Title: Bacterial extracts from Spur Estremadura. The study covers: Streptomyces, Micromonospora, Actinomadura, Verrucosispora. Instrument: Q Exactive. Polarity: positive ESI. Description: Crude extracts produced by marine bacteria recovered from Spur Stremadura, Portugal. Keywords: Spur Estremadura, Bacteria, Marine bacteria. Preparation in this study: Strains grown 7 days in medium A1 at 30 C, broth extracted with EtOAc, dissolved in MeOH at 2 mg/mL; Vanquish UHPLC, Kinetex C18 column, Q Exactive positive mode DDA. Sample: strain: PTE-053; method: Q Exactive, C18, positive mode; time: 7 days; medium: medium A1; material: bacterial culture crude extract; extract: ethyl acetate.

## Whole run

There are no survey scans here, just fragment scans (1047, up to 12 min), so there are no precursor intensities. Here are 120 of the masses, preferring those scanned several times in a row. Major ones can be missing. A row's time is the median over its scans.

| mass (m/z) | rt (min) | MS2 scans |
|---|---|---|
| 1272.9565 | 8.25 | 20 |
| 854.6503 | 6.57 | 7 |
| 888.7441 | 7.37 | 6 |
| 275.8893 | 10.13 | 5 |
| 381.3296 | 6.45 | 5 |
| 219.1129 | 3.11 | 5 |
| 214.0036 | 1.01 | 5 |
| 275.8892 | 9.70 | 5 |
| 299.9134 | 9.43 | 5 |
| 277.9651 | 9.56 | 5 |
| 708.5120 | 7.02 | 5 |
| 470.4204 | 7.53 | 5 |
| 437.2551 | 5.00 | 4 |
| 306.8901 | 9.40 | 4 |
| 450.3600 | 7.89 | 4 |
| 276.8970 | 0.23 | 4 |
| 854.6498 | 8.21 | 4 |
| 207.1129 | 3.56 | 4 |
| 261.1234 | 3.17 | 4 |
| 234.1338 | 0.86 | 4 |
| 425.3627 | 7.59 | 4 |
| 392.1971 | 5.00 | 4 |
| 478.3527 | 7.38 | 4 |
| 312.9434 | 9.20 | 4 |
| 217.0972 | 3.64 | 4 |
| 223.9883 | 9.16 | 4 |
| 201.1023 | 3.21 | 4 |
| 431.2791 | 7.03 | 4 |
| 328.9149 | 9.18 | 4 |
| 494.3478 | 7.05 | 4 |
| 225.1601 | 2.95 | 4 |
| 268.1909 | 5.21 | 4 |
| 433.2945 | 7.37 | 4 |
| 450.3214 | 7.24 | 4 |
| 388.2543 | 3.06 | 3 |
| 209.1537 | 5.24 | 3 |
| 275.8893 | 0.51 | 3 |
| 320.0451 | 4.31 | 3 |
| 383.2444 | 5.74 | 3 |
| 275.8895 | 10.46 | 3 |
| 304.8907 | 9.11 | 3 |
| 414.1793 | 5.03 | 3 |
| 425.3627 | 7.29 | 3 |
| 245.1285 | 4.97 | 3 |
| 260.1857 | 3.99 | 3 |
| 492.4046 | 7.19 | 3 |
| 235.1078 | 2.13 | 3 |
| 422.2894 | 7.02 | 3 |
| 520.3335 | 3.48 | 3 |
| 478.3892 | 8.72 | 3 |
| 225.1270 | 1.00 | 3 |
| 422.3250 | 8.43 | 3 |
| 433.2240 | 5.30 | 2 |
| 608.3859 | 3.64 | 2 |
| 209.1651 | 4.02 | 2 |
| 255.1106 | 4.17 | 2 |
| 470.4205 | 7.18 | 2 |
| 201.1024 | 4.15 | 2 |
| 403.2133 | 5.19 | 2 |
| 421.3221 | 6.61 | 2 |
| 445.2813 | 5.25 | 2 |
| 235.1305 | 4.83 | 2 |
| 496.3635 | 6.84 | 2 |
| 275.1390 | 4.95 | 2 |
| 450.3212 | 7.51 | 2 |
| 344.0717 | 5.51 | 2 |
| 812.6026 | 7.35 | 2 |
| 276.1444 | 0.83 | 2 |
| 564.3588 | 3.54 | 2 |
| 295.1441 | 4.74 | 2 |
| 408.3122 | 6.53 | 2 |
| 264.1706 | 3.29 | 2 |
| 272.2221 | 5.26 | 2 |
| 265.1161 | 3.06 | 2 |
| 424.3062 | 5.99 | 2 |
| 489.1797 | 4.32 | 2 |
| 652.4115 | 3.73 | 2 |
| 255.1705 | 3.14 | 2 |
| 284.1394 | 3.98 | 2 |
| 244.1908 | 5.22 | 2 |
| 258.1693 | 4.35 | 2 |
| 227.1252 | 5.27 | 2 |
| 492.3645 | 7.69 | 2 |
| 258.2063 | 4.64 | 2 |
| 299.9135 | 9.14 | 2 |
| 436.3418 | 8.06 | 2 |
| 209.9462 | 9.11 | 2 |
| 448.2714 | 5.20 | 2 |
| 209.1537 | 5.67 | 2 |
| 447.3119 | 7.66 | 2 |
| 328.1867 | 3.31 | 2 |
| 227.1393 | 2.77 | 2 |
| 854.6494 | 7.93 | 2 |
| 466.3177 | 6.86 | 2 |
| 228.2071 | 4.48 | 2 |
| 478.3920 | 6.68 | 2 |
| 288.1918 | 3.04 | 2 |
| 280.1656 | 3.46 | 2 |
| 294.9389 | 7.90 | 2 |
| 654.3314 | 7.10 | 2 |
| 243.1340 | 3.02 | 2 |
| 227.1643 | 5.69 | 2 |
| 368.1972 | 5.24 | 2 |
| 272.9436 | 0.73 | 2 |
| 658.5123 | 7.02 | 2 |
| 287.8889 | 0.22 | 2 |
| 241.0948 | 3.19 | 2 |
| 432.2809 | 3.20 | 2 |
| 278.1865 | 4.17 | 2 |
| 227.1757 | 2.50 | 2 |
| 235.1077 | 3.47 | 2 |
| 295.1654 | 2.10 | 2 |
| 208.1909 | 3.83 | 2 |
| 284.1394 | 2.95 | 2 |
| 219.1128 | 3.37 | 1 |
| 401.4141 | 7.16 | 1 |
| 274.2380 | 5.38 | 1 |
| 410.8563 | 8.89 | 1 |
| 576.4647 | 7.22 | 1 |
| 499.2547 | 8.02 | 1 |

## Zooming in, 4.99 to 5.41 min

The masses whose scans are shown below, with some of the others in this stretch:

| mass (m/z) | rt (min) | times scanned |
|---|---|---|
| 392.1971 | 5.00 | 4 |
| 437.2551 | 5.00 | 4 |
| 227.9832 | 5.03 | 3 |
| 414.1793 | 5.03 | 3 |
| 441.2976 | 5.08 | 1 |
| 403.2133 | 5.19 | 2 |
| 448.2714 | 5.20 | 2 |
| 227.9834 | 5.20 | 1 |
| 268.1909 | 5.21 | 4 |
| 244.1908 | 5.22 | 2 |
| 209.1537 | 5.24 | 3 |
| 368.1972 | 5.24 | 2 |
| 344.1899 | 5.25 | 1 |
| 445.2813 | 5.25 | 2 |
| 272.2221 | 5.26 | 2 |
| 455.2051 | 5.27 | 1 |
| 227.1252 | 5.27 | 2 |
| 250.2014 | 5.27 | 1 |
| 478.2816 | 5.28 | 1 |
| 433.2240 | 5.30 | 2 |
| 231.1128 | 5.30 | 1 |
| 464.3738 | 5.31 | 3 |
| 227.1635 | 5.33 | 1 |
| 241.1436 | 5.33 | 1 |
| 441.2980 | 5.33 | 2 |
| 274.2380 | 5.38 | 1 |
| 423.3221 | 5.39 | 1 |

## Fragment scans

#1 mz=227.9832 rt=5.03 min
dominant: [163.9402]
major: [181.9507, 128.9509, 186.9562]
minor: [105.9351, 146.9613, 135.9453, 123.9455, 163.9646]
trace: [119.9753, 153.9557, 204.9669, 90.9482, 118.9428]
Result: Likely inorganic or metal-containing ion.

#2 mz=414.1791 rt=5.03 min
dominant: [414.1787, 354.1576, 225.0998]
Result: Tentative composition C23H25N3NaO3+.
Peaks: m/z 225.0998 C12H14N2NaO+ (C11H11NO2 lost); m/z 354.1576 C21H21N3NaO+ (C2H4O2 lost); m/z 414.1787 C23H25N3NaO3+ (precursor)

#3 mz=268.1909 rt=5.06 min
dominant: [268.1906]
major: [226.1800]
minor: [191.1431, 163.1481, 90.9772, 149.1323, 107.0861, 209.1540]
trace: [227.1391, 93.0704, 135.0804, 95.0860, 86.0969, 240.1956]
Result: Composition C15H26NO3+; not identified further.
Peaks: m/z 86.0969 C5H12N+ (C10H14O3 lost); m/z 93.0704 C7H9+ (C8H17NO3 lost); m/z 95.0860 C7H11+ (C8H15NO3 lost); m/z 107.0861 C8H11+ (C7H15NO3 lost); m/z 135.0804 C9H11O+ (C6H15NO2 lost); m/z 149.1323 C11H17+ (C4H9NO3 lost); m/z 163.1481 C12H19+ (C3H7NO3 lost); m/z 191.1431 C13H19O+ (C2H7NO2 lost); m/z 209.1540 C13H21O2+ (C2H5NO lost); m/z 226.1800 C13H24NO2+ (C2H2O lost); m/z 240.1956 C14H26NO2+ (CO lost); m/z 268.1906 C15H26NO3+ (precursor)

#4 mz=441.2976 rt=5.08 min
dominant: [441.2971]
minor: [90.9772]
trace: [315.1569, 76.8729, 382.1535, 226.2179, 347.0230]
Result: Tentative composition C26H42NaO4+. A better scan would help confirm this.

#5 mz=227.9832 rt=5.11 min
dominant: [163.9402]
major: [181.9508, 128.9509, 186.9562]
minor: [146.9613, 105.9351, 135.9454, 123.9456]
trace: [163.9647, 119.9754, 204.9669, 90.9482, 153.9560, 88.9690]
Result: Likely inorganic or metal-containing ion.

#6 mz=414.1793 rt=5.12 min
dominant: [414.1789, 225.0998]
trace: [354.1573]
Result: Tentative composition C23H25N3NaO3+.
Peaks: m/z 225.0998 C12H14N2NaO+ (C11H11NO2 lost); m/z 354.1573 C21H21N3NaO+ (C2H4O2 lost); m/z 414.1789 C23H25N3NaO3+ (precursor)

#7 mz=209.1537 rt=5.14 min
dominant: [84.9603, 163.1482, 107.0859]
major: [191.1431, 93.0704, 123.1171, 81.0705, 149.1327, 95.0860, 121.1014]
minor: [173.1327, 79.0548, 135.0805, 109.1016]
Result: Composition C13H21O2+; not identified further.
Peaks: m/z 79.0548 C6H7+ (C7H14O2 lost); m/z 81.0705 C6H9+ (C7H12O2 lost); m/z 93.0704 C7H9+ (C6H12O2 lost); m/z 95.0860 C7H11+ (C6H10O2 lost); m/z 107.0859 C8H11+ (C5H10O2 lost); m/z 109.1016 C8H13+ (C5H8O2 lost); m/z 121.1014 C9H13+ (C4H8O2 lost); m/z 123.1171 C9H15+ (C4H6O2 lost); m/z 135.0805 C9H11O+ (C4H10O lost); m/z 149.1327 C11H17+ (C2H4O2 lost); m/z 163.1482 C12H19+ (CH2O2 lost); m/z 173.1327 C13H17+ (2 H2O lost); m/z 191.1431 C13H19O+ (H2O lost)

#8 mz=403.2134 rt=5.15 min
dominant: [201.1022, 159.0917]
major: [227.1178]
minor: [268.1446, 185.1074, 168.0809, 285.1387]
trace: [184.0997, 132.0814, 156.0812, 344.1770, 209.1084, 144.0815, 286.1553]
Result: Small ions: 159.0917 C10H11N2+. Possible markers: 159.0917 (tryptophan immonium). Formula candidates: C24H27N4O2+, score 0.27. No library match.

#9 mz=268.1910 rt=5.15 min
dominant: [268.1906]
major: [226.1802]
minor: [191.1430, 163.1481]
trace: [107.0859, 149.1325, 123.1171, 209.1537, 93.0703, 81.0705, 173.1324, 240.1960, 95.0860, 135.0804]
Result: Composition C15H26NO3+; not identified further.
Peaks: m/z 81.0705 C6H9+ (C9H17NO3 lost); m/z 93.0703 C7H9+ (C8H17NO3 lost); m/z 95.0860 C7H11+ (C8H15NO3 lost); m/z 107.0859 C8H11+ (C7H15NO3 lost); m/z 123.1171 C9H15+ (C6H11NO3 lost); m/z 135.0804 C9H11O+ (C6H15NO2 lost); m/z 149.1325 C11H17+ (C4H9NO3 lost); m/z 163.1481 C12H19+ (C3H7NO3 lost); m/z 173.1324 C13H17+; m/z 191.1430 C13H19O+ (C2H7NO2 lost); m/z 209.1537 C13H21O2+ (C2H5NO lost); m/z 226.1802 C13H24NO2+ (C2H2O lost); m/z 240.1960 C14H26NO2+ (CO lost); m/z 268.1906 C15H26NO3+ (precursor)

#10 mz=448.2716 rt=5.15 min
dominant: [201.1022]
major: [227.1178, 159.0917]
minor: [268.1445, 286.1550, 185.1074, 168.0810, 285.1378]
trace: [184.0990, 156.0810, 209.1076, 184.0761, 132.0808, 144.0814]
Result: Tentative composition C25H38NO6+. A better scan would help confirm this. Much of the strong signal is not assigned to this ion.

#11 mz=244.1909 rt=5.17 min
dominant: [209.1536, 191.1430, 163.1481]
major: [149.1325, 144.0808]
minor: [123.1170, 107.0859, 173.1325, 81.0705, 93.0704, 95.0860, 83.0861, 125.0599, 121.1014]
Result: C13H26NO3+; most likely C13H22O3 as [M+NH4]+. No structure assigned.
Peaks: m/z 81.0705 C6H9+ (C7H17NO3 lost); m/z 83.0861 C6H11+ (C7H15NO3 lost); m/z 93.0704 C7H9+; m/z 95.0860 C7H11+ (C6H15NO3 lost); m/z 107.0859 C8H11+; m/z 121.1014 C9H13+; m/z 123.1170 C9H15+ (C4H11NO3 lost); m/z 125.0599 C7H9O2+; m/z 149.1325 C11H17+; m/z 163.1481 C12H19+; m/z 173.1325 C13H17+; m/z 191.1430 C13H19O+ (2 H2O + NH3 lost); m/z 209.1536 C13H21O2+ (H2O + NH3 lost)

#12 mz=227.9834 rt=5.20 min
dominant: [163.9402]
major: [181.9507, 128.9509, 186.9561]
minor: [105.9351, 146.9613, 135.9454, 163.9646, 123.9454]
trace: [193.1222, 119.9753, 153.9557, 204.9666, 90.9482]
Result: Likely inorganic or metal-containing ion.

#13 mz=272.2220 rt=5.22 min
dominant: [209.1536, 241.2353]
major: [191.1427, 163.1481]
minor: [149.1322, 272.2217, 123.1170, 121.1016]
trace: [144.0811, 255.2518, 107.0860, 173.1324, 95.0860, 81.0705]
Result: C15H30NO3+; most likely C15H26O3 as [M+NH4]+. No structure assigned.
Peaks: m/z 81.0705 C6H9+ (C9H21NO3 lost); m/z 95.0860 C7H11+ (C8H19NO3 lost); m/z 107.0860 C8H11+; m/z 121.1016 C9H13+; m/z 123.1170 C9H15+ (C6H15NO3 lost); m/z 149.1322 C11H17+; m/z 163.1481 C12H19+; m/z 173.1324 C13H17+; m/z 191.1427 C13H19O+; m/z 209.1536 C13H21O2+; m/z 272.2217 C15H30NO3+ (precursor)

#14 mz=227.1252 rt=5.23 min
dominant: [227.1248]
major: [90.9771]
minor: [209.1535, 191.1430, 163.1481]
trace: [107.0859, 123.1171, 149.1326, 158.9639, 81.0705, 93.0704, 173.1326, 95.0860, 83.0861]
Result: Tentative composition C10H20NaO4+. The call may need more than this one scan. Much of the strong signal is not assigned to this ion.

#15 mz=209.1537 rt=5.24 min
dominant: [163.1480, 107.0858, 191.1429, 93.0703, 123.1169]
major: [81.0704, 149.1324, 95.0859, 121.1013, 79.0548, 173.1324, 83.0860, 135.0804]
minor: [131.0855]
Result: Appears at about the same time as scan 11, and together they fit one molecule, C13H22O3, as [M+NH4]+ there and [M+H-H2O]+ here. That would make the ion C13H21O2+.
Peaks: m/z 79.0548 C6H7+ (C7H14O2 lost); m/z 81.0704 C6H9+ (C7H12O2 lost); m/z 83.0860 C6H11+ (C7H10O2 lost); m/z 93.0703 C7H9+ (C6H12O2 lost); m/z 95.0859 C7H11+ (C6H10O2 lost); m/z 107.0858 C8H11+ (C5H10O2 lost); m/z 121.1013 C9H13+ (C4H8O2 lost); m/z 123.1169 C9H15+ (C4H6O2 lost); m/z 131.0855 C10H11+; m/z 135.0804 C9H11O+ (C4H10O lost); m/z 149.1324 C11H17+ (C2H4O2 lost); m/z 163.1480 C12H19+ (CH2O2 lost); m/z 173.1324 C13H17+ (2 H2O lost); m/z 191.1429 C13H19O+ (H2O lost)

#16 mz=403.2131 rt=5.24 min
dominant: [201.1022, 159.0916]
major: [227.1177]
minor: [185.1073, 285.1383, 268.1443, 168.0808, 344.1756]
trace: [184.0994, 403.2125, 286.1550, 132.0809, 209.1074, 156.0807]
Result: Small ions: 159.0916 C10H11N2+, 132.0809 C9H10N+. Possible markers: 159.0916 (tryptophan immonium). Formula candidates: C24H27N4O2+, score 0.39. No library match.

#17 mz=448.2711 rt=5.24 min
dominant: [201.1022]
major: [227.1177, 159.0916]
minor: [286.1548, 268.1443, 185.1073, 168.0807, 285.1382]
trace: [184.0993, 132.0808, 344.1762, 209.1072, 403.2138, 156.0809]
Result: Small ions: 159.0916 C10H11N2+. Possible markers: 159.0916 (tryptophan immonium). Formula candidates: C26H34N5O2+, score 0.25. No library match.

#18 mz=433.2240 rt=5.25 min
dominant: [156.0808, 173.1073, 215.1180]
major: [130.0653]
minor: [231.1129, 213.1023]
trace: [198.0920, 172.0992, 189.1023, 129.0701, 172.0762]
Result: Tentative composition C25H29N4O3+.
Peaks: m/z 130.0653 C9H8N+; m/z 156.0808 C11H10N+; m/z 173.1073 C11H13N2+; m/z 189.1023 C11H13N2O+; m/z 198.0920 C13H12NO+; m/z 213.1023 C13H13N2O+; m/z 215.1180 C13H15N2O+; m/z 231.1129 C13H15N2O2+

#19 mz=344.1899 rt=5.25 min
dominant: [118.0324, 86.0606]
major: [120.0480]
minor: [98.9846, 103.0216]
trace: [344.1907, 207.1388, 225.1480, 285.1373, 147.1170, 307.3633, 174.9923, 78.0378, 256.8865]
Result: C17H30NO4S+; most likely C17H29NO4S as [M+H]+. No structure assigned.
Peaks: m/z 86.0606 C4H8NO+; m/z 103.0216 C4H7OS+; m/z 118.0324 C4H8NOS+; m/z 120.0480 C4H10NOS+; m/z 147.1170 C11H15+ (C6H15NO4S lost); m/z 207.1388 C13H19O2+ (C4H11NO2S lost); m/z 225.1480 C13H21O3+ (C4H9NOS lost); m/z 344.1907 C17H30NO4S+ (precursor)

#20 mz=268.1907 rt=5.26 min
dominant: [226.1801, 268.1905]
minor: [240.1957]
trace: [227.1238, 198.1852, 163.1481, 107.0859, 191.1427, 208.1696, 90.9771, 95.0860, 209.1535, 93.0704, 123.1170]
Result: Composition C15H26NO3+; not identified further.
Peaks: m/z 163.1481 C12H19+ (C3H7NO3 lost); m/z 198.1852 C12H24NO+ (C3H2O2 lost); m/z 226.1801 C13H24NO2+ (C2H2O lost); m/z 240.1957 C14H26NO2+ (CO lost); m/z 268.1905 C15H26NO3+ (precursor)

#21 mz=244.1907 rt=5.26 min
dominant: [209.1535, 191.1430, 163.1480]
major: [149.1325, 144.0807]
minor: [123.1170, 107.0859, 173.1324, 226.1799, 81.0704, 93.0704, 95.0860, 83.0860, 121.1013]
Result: C13H26NO3+; most likely C13H22O3 as [M+NH4]+. No structure assigned.
Peaks: m/z 81.0704 C6H9+ (C7H17NO3 lost); m/z 83.0860 C6H11+ (C7H15NO3 lost); m/z 93.0704 C7H9+; m/z 95.0860 C7H11+ (C6H15NO3 lost); m/z 107.0859 C8H11+; m/z 121.1013 C9H13+; m/z 123.1170 C9H15+ (C4H11NO3 lost); m/z 149.1325 C11H17+; m/z 163.1480 C12H19+; m/z 173.1324 C13H17+; m/z 191.1430 C13H19O+ (2 H2O + NH3 lost); m/z 209.1535 C13H21O2+ (H2O + NH3 lost); m/z 226.1799 C13H24NO2+ (H2O lost)

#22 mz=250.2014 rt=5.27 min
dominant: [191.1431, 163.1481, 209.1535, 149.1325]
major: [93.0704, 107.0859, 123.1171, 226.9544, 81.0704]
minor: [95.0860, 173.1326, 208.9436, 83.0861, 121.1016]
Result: Tentative composition C12H28NO4+. A better scan would help confirm this.
Peaks: m/z 81.0704 C6H9+; m/z 83.0861 C6H11+; m/z 93.0704 C7H9+; m/z 95.0860 C7H11+; m/z 107.0859 C8H11+; m/z 121.1016 C9H13+; m/z 123.1171 C9H15+; m/z 149.1325 C11H17+

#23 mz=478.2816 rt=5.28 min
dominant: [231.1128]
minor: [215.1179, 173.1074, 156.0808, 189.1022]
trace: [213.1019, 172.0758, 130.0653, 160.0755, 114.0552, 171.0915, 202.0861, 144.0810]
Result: Tentative composition C27H36N5O3+.
Peaks: m/z 156.0808 C11H10N+; m/z 172.0758 C11H10NO+; m/z 173.1074 C11H13N2+; m/z 189.1022 C11H13N2O+; m/z 213.1019 C13H13N2O+; m/z 215.1179 C13H15N2O+; m/z 231.1128 C13H15N2O2+

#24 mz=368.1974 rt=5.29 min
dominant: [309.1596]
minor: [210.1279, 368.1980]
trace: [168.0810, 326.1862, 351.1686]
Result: Composition C21H26N3O3+; not identified further.
Peaks: m/z 168.0810 C12H10N+; m/z 210.1279 C15H16N+ (C6H10N2O3 lost); m/z 309.1596 C19H21N2O2+ (C2H5NO lost); m/z 368.1980 C21H26N3O3+ (precursor)

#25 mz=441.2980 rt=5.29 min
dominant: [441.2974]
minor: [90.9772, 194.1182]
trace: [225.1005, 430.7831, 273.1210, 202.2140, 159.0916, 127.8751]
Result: Tentative composition C26H42NaO4+. A better scan would help confirm this.

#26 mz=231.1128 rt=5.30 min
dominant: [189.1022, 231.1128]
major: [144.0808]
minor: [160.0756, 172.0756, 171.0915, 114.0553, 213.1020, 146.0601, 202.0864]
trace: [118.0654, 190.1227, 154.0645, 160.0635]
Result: Composition C13H15N2O2+; not identified further.
Peaks: m/z 114.0553 C5H8NO2+ (C8H7N lost); m/z 118.0654 C8H8N+ (C5H7NO2 lost); m/z 144.0808 C10H10N+ (C3H5NO2 lost); m/z 146.0601 C9H8NO+ (C4H7NO lost); m/z 154.0645 C11H8N+ (C2H7NO2 lost); m/z 160.0756 C10H10NO+ (C3H5NO lost); m/z 171.0915 C11H11N2+ (C2H4O2 lost); m/z 172.0756 C11H10NO+ (C2H5NO lost); m/z 189.1022 C11H13N2O+ (C2H2O lost); m/z 202.0864 C12H12NO2+ (CH3N lost); m/z 213.1020 C13H13N2O+ (H2O lost); m/z 231.1128 C13H15N2O2+ (precursor)

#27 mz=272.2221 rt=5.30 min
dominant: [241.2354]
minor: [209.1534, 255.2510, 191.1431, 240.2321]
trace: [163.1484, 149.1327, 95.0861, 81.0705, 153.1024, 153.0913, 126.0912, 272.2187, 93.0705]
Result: Tentative composition C15H30NO3+. This ion alone may not settle the call. Much of the strong signal is not assigned to this ion.

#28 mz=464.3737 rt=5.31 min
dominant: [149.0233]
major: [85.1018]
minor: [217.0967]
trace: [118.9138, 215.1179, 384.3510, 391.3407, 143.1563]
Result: C28H50NO4+; most likely C28H46O4 as [M+NH4]+. No structure assigned.
Peaks: m/z 85.1018 C6H13+; m/z 149.0233 C8H5O3+

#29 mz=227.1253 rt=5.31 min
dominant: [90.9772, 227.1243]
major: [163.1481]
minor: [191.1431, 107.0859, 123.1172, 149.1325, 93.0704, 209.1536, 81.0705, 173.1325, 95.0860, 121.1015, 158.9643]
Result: Tentative composition C10H20NaO4+. The call may need more than this one scan. Much of the strong signal is not assigned to this ion.

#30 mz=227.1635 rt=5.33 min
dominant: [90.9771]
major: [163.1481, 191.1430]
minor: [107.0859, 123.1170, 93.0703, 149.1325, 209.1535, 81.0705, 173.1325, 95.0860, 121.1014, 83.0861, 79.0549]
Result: C13H23O3+; most likely C13H22O3 as [M+H]+. No structure assigned.
Peaks: m/z 79.0549 C6H7+ (C7H16O3 lost); m/z 81.0705 C6H9+ (C7H14O3 lost); m/z 83.0861 C6H11+ (C7H12O3 lost); m/z 93.0703 C7H9+ (C6H14O3 lost); m/z 95.0860 C7H11+ (C6H12O3 lost); m/z 107.0859 C8H11+ (C5H12O3 lost); m/z 121.1014 C9H13+ (C4H10O3 lost); m/z 123.1170 C9H15+ (C4H8O3 lost); m/z 149.1325 C11H17+ (C2H6O3 lost); m/z 163.1481 C12H19+ (CH2O2 + H2O lost); m/z 173.1325 C13H17+ (3 H2O lost); m/z 191.1430 C13H19O+ (2 H2O lost); m/z 209.1535 C13H21O2+ (H2O lost)

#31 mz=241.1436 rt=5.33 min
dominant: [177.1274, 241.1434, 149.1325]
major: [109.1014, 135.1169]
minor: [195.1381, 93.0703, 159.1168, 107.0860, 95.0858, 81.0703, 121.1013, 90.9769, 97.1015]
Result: C13H21O4+; most likely C13H20O4 as [M+H]+. No structure assigned.
Peaks: m/z 81.0703 C6H9+ (C7H12O4 lost); m/z 93.0703 C7H9+ (C6H12O4 lost); m/z 95.0858 C7H11+ (C6H10O4 lost); m/z 97.1015 C7H13+ (C6H8O4 lost); m/z 107.0860 C8H11+ (C5H10O4 lost); m/z 109.1014 C8H13+ (C5H8O4 lost); m/z 121.1013 C9H13+ (C4H8O4 lost); m/z 135.1169 C10H15+ (C3H6O4 lost); m/z 149.1325 C11H17+ (C2H4O4 lost); m/z 159.1168 C12H15+; m/z 177.1274 C12H17O+ (CH2O2 + H2O lost); m/z 195.1381 C12H19O2+ (CH2O2 lost); m/z 241.1434 C13H21O4+ (precursor)

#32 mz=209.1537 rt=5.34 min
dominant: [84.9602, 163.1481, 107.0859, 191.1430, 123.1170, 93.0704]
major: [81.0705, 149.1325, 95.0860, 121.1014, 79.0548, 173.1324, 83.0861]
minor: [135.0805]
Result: Appears at about the same time as scan 11, and the two masses fit one molecule, C13H22O3, as [M+NH4]+ there and [M+H-H2O]+ here. That would make the ion C13H21O2+.
Peaks: m/z 79.0548 C6H7+ (C7H14O2 lost); m/z 81.0705 C6H9+ (C7H12O2 lost); m/z 83.0861 C6H11+ (C7H10O2 lost); m/z 93.0704 C7H9+ (C6H12O2 lost); m/z 95.0860 C7H11+ (C6H10O2 lost); m/z 107.0859 C8H11+ (C5H10O2 lost); m/z 121.1014 C9H13+ (C4H8O2 lost); m/z 123.1170 C9H15+ (C4H6O2 lost); m/z 135.0805 C9H11O+ (C4H10O lost); m/z 149.1325 C11H17+ (C2H4O2 lost); m/z 163.1481 C12H19+ (CH2O2 lost); m/z 173.1324 C13H17+ (2 H2O lost); m/z 191.1430 C13H19O+ (H2O lost)

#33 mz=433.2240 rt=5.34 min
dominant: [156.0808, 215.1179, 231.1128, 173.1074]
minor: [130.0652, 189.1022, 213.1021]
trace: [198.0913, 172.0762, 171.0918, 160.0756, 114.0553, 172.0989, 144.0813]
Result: Tentative composition C25H29N4O3+.
Peaks: m/z 130.0652 C9H8N+; m/z 156.0808 C11H10N+; m/z 160.0756 C10H10NO+; m/z 171.0918 C11H11N2+; m/z 172.0762 C11H10NO+; m/z 173.1074 C11H13N2+; m/z 189.1022 C11H13N2O+; m/z 198.0913 C13H12NO+; m/z 213.1021 C13H13N2O+; m/z 215.1179 C13H15N2O+; m/z 231.1128 C13H15N2O2+

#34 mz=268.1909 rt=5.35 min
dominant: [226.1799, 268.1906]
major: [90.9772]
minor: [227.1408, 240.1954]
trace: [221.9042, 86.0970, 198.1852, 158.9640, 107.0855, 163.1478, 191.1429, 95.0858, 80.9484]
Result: Composition C15H26NO3+; not identified further.
Peaks: m/z 86.0970 C5H12N+ (C10H14O3 lost); m/z 95.0858 C7H11+ (C8H15NO3 lost); m/z 107.0855 C8H11+ (C7H15NO3 lost); m/z 163.1478 C12H19+ (C3H7NO3 lost); m/z 191.1429 C13H19O+ (C2H7NO2 lost); m/z 198.1852 C12H24NO+ (C3H2O2 lost); m/z 226.1799 C13H24NO2+ (C2H2O lost); m/z 240.1954 C14H26NO2+ (CO lost); m/z 268.1906 C15H26NO3+ (precursor)

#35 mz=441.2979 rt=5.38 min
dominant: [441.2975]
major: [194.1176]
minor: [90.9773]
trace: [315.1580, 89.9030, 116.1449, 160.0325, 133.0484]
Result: Tentative composition C26H42NaO4+. A better scan would help confirm this.

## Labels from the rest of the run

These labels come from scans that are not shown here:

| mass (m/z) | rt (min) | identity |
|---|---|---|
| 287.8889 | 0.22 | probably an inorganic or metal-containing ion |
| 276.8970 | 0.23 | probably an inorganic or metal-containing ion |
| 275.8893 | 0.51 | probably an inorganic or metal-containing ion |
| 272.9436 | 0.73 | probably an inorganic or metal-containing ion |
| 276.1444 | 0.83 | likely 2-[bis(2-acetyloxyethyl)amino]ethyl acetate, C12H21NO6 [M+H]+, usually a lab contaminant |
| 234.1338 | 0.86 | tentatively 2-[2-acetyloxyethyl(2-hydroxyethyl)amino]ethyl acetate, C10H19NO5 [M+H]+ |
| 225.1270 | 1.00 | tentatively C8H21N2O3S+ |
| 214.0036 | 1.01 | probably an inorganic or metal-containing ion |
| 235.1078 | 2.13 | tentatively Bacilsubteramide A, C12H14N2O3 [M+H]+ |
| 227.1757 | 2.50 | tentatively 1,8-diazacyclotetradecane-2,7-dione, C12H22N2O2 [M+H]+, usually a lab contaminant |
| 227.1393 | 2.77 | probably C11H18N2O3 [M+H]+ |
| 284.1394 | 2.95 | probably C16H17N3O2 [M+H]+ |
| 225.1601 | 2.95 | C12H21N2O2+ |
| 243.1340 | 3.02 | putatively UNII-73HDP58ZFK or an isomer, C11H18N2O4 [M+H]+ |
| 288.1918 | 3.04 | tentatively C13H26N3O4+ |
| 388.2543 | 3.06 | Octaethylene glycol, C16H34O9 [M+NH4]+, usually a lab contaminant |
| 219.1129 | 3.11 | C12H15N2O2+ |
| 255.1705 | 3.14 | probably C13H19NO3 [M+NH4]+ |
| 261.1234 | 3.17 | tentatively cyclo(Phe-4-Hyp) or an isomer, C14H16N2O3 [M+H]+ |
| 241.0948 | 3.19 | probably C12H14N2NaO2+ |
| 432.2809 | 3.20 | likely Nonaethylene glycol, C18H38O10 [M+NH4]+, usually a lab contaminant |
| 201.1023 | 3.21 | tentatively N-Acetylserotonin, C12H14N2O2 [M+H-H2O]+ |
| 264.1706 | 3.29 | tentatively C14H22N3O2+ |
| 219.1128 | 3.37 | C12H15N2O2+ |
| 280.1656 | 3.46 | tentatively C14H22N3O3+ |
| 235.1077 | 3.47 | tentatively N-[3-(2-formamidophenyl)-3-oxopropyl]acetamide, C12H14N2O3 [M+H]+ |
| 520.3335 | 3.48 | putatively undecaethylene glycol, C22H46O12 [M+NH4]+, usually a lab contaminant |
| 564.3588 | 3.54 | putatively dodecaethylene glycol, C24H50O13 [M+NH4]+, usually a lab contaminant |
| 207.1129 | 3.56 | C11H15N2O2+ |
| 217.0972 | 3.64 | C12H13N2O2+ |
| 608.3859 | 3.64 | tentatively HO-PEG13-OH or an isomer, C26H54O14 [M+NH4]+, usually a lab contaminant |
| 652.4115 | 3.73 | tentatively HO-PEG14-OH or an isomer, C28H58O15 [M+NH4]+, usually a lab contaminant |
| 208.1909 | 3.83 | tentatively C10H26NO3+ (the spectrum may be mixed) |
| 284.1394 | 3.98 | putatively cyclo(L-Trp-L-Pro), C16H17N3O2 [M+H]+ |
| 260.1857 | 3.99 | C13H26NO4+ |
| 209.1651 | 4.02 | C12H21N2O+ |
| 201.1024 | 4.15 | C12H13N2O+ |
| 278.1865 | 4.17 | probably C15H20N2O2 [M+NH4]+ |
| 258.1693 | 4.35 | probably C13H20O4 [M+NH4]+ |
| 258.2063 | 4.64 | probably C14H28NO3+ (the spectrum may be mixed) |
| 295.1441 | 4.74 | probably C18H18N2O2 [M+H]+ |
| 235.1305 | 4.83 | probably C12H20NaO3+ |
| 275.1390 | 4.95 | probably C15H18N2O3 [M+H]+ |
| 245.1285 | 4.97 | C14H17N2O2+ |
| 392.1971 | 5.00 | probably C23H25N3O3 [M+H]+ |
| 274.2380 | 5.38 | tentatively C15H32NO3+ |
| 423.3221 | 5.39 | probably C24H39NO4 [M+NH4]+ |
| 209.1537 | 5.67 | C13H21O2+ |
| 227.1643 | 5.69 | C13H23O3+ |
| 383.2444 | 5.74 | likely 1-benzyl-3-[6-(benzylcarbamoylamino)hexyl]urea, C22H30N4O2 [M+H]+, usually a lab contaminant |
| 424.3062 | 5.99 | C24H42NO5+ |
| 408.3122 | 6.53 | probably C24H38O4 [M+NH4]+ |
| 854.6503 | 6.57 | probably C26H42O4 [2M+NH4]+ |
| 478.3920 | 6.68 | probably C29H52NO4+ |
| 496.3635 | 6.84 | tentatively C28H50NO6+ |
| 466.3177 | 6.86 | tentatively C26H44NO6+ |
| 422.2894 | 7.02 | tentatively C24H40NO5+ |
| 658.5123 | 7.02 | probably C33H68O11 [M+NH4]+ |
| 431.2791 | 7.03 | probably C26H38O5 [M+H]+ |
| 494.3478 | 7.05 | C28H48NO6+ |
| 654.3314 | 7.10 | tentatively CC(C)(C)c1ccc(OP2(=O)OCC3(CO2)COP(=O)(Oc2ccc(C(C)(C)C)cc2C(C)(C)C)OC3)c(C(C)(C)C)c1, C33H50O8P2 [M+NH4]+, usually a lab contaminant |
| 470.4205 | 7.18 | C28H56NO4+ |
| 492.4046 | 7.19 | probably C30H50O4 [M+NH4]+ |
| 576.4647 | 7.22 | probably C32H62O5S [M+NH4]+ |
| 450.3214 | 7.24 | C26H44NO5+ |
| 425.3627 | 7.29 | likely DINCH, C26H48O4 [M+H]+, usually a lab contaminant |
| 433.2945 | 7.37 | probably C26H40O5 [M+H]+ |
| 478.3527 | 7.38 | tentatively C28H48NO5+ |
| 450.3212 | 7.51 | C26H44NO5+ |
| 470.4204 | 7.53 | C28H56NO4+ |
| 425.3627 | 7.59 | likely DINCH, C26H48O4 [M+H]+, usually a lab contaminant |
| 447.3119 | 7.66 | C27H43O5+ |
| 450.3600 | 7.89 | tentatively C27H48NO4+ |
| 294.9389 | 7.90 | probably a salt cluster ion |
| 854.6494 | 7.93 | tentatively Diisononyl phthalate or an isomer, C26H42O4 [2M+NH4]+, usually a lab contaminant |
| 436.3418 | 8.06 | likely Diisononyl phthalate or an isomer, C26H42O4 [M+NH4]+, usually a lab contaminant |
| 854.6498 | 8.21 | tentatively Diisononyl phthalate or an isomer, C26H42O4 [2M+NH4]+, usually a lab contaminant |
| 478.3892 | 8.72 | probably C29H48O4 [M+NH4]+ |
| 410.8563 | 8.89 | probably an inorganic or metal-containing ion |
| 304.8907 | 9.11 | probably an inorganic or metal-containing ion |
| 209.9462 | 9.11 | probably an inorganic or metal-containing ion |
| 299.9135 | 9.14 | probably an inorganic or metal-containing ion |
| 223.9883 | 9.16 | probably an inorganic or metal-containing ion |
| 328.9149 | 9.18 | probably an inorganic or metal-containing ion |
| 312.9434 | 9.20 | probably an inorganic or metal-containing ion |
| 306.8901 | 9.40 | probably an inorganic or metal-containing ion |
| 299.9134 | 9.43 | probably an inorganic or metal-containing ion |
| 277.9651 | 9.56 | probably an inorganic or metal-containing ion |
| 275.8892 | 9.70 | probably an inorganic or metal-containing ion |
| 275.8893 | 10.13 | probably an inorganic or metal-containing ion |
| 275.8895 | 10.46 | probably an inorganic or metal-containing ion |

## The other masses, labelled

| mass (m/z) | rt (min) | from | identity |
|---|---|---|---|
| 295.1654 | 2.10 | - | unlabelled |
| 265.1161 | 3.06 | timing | probably [M+Na]+ of the molecule that gives 243.1340 (putatively UNII-73HDP58ZFK or an isomer) |
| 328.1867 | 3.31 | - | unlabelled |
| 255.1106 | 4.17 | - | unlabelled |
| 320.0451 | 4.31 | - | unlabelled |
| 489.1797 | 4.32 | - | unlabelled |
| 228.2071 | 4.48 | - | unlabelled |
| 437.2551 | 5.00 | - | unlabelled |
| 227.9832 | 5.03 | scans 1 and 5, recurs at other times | probably an inorganic or metal-containing ion (perhaps background, or a peak's tail) |
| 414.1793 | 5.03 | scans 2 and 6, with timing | probably [M+Na]+ of the molecule that gives 392.1971 (C23H25N3O3) |
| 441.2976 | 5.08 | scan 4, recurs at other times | tentatively C26H42NaO4+ (perhaps background, or a peak's tail) |
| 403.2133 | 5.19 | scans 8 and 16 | unlabelled |
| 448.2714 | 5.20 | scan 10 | tentatively C25H38NO6+ (the spectrum may be mixed) |
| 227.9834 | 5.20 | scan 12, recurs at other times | probably an inorganic or metal-containing ion (perhaps background, or a peak's tail) |
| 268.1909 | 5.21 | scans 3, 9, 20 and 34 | C15H26NO3+ |
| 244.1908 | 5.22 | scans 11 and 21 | probably C13H22O3 [M+NH4]+ |
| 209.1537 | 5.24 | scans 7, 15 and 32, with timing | probably [M+H-H2O]+ of the molecule that gives 244.1908 (C13H22O3) |
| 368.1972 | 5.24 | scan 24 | C21H26N3O3+ |
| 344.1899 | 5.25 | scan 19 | probably C17H29NO4S [M+H]+ |
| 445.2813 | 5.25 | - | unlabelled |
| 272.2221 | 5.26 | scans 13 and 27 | probably C15H26O3 [M+NH4]+ |
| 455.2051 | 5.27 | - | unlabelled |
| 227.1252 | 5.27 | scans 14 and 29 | tentatively C10H20NaO4+ (the spectrum may be mixed) |
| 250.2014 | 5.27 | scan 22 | tentatively C12H28NO4+ |
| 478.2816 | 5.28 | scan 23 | tentatively C27H36N5O3+ |
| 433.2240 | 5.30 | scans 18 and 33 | tentatively C25H29N4O3+ |
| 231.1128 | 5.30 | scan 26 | C13H15N2O2+ |
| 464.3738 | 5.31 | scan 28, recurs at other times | probably C28H46O4 [M+NH4]+ (perhaps background, or a peak's tail) |
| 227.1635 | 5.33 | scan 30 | probably C13H22O3 [M+H]+ |
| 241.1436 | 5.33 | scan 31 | probably C13H20O4 [M+H]+ |
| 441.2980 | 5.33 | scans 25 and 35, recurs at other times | tentatively C26H42NaO4+ (perhaps background, or a peak's tail) |
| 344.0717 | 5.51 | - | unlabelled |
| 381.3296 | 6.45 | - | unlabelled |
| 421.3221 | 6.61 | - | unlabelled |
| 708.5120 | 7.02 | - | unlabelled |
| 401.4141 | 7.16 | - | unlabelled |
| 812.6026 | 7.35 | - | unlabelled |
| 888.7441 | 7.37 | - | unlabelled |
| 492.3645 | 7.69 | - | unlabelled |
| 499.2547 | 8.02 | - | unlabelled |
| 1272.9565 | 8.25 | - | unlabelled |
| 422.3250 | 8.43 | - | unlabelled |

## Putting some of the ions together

- At 3.02 min, 2 masses probably come from one molecule, putatively UNII-73HDP58ZFK or an isomer (C11H18N2O4): 243.1340 [M+H]+ and 265.1161 [M+Na]+.
- At 5.00 min, 2 masses probably come from one molecule, C23H25N3O3: 392.1971 [M+H]+ and 414.1793 [M+Na]+.
- At 5.22 min, 2 masses probably come from one molecule, C13H22O3: 244.1908 [M+NH4]+ and 209.1537 [M+H-H2O]+.